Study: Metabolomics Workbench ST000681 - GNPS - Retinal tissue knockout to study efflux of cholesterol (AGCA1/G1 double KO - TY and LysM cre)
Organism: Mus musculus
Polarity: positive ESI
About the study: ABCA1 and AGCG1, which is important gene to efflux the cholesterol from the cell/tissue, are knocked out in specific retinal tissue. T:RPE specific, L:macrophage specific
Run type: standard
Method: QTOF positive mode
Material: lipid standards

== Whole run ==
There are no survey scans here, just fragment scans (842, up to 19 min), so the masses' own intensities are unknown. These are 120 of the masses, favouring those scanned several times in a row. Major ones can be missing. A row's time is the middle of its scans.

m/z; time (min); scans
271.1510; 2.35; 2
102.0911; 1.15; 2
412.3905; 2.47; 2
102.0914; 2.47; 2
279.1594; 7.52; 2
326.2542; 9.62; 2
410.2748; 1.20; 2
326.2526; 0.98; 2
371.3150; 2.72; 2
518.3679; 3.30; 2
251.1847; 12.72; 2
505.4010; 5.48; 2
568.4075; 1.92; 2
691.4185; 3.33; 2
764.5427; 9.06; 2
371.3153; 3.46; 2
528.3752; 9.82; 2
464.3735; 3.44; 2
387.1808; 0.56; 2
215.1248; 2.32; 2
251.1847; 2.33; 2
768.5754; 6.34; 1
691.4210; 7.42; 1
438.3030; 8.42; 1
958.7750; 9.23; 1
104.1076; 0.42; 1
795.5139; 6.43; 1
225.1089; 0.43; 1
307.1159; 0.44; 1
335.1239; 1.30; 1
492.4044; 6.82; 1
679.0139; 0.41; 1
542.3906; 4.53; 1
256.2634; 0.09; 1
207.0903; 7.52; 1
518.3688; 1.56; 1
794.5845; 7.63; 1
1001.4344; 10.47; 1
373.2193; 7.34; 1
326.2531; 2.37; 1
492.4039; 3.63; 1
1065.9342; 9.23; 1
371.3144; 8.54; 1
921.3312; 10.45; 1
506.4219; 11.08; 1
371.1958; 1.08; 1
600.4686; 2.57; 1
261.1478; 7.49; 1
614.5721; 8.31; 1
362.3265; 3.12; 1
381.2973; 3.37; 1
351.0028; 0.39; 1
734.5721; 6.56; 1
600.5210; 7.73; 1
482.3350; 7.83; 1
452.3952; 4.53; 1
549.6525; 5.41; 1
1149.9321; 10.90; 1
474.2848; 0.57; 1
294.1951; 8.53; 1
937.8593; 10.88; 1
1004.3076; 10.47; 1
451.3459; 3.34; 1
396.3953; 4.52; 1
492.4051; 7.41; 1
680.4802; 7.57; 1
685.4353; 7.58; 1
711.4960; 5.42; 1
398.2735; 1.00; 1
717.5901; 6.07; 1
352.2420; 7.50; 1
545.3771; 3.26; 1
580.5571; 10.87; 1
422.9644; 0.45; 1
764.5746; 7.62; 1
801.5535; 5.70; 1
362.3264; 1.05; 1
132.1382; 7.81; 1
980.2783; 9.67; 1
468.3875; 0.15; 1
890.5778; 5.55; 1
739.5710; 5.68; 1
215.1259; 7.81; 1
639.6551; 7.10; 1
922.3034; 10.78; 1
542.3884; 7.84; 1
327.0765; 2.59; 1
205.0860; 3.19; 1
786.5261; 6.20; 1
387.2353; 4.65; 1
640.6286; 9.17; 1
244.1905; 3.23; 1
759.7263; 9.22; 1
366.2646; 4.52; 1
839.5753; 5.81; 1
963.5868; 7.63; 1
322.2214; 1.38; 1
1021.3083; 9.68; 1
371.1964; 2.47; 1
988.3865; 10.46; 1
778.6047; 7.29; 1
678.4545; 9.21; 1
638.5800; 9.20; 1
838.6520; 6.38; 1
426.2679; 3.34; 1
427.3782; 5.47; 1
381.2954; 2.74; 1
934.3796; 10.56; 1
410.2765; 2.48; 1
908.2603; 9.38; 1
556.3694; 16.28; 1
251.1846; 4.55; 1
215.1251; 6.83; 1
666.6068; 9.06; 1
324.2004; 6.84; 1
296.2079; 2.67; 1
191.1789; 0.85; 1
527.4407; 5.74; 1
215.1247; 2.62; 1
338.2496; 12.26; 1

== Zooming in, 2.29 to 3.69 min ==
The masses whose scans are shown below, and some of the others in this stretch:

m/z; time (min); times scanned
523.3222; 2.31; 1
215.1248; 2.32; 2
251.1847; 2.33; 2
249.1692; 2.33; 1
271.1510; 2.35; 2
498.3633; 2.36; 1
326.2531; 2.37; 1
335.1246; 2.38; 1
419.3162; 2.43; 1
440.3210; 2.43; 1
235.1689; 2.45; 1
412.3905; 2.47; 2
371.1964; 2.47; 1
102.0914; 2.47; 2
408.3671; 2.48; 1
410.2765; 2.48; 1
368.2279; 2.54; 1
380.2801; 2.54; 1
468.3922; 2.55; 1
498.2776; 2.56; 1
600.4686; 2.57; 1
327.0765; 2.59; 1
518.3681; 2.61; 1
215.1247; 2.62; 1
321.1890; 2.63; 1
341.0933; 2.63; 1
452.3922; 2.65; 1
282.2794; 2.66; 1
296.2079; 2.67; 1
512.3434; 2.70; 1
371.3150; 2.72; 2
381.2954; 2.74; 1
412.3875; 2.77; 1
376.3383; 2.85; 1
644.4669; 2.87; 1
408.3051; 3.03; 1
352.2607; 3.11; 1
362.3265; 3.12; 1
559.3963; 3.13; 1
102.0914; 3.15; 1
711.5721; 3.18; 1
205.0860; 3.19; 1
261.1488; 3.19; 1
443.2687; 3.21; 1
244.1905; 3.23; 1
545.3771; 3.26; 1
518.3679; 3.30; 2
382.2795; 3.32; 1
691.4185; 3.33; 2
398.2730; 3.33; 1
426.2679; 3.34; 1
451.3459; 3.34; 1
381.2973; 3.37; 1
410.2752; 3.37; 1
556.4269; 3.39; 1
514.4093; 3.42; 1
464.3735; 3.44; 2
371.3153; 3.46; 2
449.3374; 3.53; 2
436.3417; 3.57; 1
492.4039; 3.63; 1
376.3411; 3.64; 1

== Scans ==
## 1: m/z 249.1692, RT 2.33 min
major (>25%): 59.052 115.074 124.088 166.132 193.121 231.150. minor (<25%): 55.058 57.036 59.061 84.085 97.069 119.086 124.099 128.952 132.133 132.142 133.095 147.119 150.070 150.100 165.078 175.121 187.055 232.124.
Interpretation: Ion formula probably C12H25O5+. This spectrum alone may not be enough to confirm it. Some main peaks are unassigned, so the spectrum may be mixed.

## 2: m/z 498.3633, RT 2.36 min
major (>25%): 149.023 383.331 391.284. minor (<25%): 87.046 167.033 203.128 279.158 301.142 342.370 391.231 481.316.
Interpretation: Ion formula probably C24H52NO9+. This spectrum alone may not be enough to confirm it.

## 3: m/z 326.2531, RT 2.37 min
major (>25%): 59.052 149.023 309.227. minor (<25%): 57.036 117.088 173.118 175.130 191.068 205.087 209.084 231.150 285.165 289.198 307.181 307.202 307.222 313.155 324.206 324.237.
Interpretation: Ion formula probably C15H36NO6+. This scan alone may not settle the call.

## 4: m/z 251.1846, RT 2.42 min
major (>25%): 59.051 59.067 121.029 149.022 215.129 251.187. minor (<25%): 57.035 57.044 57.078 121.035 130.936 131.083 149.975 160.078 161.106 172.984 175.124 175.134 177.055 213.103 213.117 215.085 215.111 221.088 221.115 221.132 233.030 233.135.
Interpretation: Small ions: 161.106 C10H13N2+, 57.044 C2H5N2+.

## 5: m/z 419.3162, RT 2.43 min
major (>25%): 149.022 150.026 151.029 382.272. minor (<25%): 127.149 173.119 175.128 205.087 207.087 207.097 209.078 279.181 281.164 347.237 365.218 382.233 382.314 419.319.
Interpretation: Ion formula probably C26H43O4+. Some main peaks are unassigned, so the spectrum may be mixed.

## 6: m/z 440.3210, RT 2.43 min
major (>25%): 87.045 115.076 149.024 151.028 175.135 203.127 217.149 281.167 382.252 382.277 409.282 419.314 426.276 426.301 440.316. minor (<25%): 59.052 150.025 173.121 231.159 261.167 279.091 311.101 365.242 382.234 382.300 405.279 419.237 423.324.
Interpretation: Small ions: 115.076 C6H11O2+, 87.045 C4H7O2+.

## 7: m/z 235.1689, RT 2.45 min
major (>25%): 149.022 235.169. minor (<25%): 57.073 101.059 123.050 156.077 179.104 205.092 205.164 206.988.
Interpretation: Likely formula C15H22O2 ([M+H]+, ion C15H23O2+). Some main peaks are unassigned, so the spectrum may be mixed.

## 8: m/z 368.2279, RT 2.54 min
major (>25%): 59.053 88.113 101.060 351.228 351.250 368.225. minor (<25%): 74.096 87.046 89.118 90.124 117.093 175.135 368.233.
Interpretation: Small ions: 101.060 C5H9O2+, 88.113 C5H14N+, 74.096 C4H12N+.

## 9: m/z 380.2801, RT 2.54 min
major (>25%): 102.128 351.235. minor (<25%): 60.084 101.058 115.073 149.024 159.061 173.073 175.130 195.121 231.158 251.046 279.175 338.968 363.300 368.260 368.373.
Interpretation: Ion formula probably C22H38NO4+. Likely class: Benzene and substituted derivatives.
Peak assignments:
- 149.024 C8H5O3+
- 102.128 C6H16N+

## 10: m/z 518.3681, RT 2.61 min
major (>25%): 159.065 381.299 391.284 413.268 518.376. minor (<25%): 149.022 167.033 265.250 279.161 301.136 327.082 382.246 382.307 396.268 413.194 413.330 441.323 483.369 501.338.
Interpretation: Composition C27H52NO8+; not identified further. This scan alone may not settle the call.
Peak assignments:
- 391.284 C24H39O4+
- 381.299 C23H41O4+
- 159.065 C7H11O4+

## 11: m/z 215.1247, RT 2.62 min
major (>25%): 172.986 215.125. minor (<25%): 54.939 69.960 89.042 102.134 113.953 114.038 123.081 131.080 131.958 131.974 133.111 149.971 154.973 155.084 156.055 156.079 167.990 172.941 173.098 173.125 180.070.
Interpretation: No annotation.

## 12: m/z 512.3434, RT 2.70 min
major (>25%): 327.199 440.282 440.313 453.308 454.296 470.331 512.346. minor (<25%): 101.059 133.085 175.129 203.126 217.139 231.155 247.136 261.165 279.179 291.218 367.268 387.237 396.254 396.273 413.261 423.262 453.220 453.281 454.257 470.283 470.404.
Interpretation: Ion formula probably C25H46N5O6+. This spectrum alone may not be enough to confirm it.

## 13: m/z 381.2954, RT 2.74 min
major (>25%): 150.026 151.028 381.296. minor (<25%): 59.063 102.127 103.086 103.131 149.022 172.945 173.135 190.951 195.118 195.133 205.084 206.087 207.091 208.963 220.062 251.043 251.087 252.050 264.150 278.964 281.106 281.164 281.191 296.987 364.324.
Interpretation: Small ions: 103.086 C4H11N2O+, 102.127 C6H16N+.

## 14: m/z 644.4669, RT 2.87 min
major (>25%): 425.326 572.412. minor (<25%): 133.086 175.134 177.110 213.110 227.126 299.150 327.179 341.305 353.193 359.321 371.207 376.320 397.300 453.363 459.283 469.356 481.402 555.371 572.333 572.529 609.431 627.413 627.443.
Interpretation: Neutral losses: H2O + NH3 to 609.431. Ranked ion formulas (unconfirmed): C34H66N3O6S+ 0.55. If C34H66N3O6S+: fragment formulas: 609.431 C34H61N2O5S+, 555.371 C31H55O6S+, 425.326 C25H45O5+, 376.320 C24H42NO2+, 341.305 C21H41O3+.

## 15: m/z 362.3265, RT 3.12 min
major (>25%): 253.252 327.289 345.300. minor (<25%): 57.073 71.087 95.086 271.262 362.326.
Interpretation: Likely the lipid MG 17:0 (C20H40O4, [M+NH4]+).
Peak assignments:
- 362.326 C20H44NO4+ (precursor)
- 345.300 C20H41O4+
- 327.289 C20H39O3+
- 271.262 C17H35O2+
- 253.252 C17H33O+

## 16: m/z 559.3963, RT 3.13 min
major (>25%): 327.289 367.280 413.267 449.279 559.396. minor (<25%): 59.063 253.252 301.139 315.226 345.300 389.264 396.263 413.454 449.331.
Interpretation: Ranked ion formulas (unconfirmed): C29H55N2O8+ 0.13.

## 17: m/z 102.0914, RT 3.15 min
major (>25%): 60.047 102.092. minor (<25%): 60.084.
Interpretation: Ion formula probably C5H12NO+.

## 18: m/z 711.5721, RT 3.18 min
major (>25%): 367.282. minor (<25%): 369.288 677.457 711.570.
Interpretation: Comes out with scan 15, and together they fit one molecule, C20H40O4, as [M+NH4]+ there and [2M+Na]+ here. A weak lead: MG 17:0, C20H40O4, [2M+Na]+. Another ion of the same compound would help confirm this.
Peak assignments:
- 711.570 C40H80NaO8+ (precursor)
- 367.282 C20H40NaO4+

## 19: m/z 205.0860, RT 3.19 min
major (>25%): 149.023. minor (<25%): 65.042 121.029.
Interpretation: [M+H-H2O]+ of C12H14O4, probably Monobutyl phthalate, CCCCOC(=O)c1ccccc1C(=O)O. Likely class: Benzene and substituted derivatives. This scan alone may not settle the call.
Peak assignments:
- 149.023 C8H5O3+ (piece *C(=O)c1ccccc1C(=O)O)
Possible structures for C12H14O4 [M+H-H2O]+ (probability):
- Monobutyl phthalate, CCCCOC(=O)c1ccccc1C(=O)O, p=84%
- not listed, p=16%

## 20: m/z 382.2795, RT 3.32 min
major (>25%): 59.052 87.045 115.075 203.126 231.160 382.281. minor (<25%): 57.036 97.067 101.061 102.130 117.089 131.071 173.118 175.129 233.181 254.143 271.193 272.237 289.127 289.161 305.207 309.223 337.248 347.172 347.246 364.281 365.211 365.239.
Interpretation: Ion formula probably C18H40NO7+.

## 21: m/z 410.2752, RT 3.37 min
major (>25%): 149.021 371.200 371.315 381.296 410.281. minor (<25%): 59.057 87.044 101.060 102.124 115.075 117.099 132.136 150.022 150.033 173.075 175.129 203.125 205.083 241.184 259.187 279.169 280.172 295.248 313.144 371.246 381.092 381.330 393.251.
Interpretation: Small ions: 101.060 C5H9O2+, 87.044 C4H7O2+.

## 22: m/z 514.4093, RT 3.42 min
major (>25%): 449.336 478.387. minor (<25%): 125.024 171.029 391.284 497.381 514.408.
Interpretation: Ion formula probably C29H56NO6+.
Peak assignments:
- 514.408 C29H56NO6+ (precursor)
- 497.381 C29H53O6+
- 478.387 C29H52NO4+
- 171.029 C7H7O5+
- 125.024 C6H5O3+

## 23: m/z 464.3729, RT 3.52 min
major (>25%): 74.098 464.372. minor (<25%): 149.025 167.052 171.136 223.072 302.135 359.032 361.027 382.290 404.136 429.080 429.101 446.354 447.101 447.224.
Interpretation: Ion formula probably C28H50NO4+. This scan alone may not settle the call.

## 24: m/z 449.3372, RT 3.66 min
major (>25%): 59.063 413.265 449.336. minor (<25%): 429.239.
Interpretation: Composition C26H45N2O4+; not identified further. Another ion of the same compound would help confirm this. Some main peaks are unassigned, so the spectrum may be mixed.

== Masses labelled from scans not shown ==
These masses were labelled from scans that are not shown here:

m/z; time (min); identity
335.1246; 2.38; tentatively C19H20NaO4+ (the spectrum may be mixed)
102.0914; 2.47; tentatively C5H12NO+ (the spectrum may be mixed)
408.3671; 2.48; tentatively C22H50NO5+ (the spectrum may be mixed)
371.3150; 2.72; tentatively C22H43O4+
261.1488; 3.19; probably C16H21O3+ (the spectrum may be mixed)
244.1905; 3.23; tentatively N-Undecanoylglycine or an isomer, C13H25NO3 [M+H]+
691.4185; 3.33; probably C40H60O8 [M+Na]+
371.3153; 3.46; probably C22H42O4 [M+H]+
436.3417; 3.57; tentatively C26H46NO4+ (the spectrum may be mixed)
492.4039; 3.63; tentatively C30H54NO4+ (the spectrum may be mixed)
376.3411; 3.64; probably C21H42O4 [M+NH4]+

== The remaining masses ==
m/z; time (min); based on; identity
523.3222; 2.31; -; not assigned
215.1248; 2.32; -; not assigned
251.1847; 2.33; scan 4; not assigned
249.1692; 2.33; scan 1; tentatively C12H25O5+ (the spectrum may be mixed)
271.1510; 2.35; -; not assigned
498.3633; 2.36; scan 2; tentatively C24H52NO9+
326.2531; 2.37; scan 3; tentatively C15H36NO6+
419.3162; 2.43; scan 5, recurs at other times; tentatively C26H43O4+ (the spectrum may be mixed) (perhaps background, or a peak's tail)
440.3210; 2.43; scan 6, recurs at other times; not assigned (perhaps background, or a peak's tail)
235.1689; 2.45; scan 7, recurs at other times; probably C15H22O2 [M+H]+ (the spectrum may be mixed) (perhaps background, or a peak's tail)
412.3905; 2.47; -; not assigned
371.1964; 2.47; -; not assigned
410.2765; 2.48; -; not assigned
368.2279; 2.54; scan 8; not assigned
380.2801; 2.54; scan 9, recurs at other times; tentatively C22H38NO4+ (perhaps background, or a peak's tail)
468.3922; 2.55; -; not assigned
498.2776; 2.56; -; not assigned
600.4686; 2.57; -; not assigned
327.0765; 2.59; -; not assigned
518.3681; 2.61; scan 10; probably C27H52NO8+
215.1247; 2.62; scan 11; not assigned
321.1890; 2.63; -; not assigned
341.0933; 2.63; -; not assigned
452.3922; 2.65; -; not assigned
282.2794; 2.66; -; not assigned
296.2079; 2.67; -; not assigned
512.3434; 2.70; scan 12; tentatively C25H46N5O6+
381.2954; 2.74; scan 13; not assigned
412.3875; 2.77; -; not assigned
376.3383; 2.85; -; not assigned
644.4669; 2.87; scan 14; not assigned
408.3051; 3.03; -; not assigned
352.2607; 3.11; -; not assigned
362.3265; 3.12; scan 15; likely MG 17:0, C20H40O4 [M+NH4]+
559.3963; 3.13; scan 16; not assigned
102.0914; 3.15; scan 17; tentatively C5H12NO+
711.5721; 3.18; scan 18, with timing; probably [2M+Na]+ of the molecule that gives 362.3265 (likely MG 17:0)
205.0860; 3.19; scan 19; likely Monobutyl phthalate, C12H14O4 [M+H-H2O]+, usually a lab contaminant
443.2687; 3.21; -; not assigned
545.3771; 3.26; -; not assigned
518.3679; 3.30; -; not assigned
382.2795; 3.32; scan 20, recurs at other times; tentatively C18H40NO7+ (perhaps background, or a peak's tail)
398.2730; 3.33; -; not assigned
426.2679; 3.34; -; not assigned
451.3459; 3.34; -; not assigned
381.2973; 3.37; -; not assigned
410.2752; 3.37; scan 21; not assigned
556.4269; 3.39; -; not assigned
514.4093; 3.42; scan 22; tentatively C29H56NO6+
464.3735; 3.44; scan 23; tentatively C28H50NO4+
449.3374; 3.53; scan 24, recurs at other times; probably C26H45N2O4+ (the spectrum may be mixed) (perhaps background, or a peak's tail)

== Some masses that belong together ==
- At 3.12 min, 2 masses probably come from one molecule, likely MG 17:0 (C20H40O4): 362.3265 [M+NH4]+ and 711.5721 [2M+Na]+.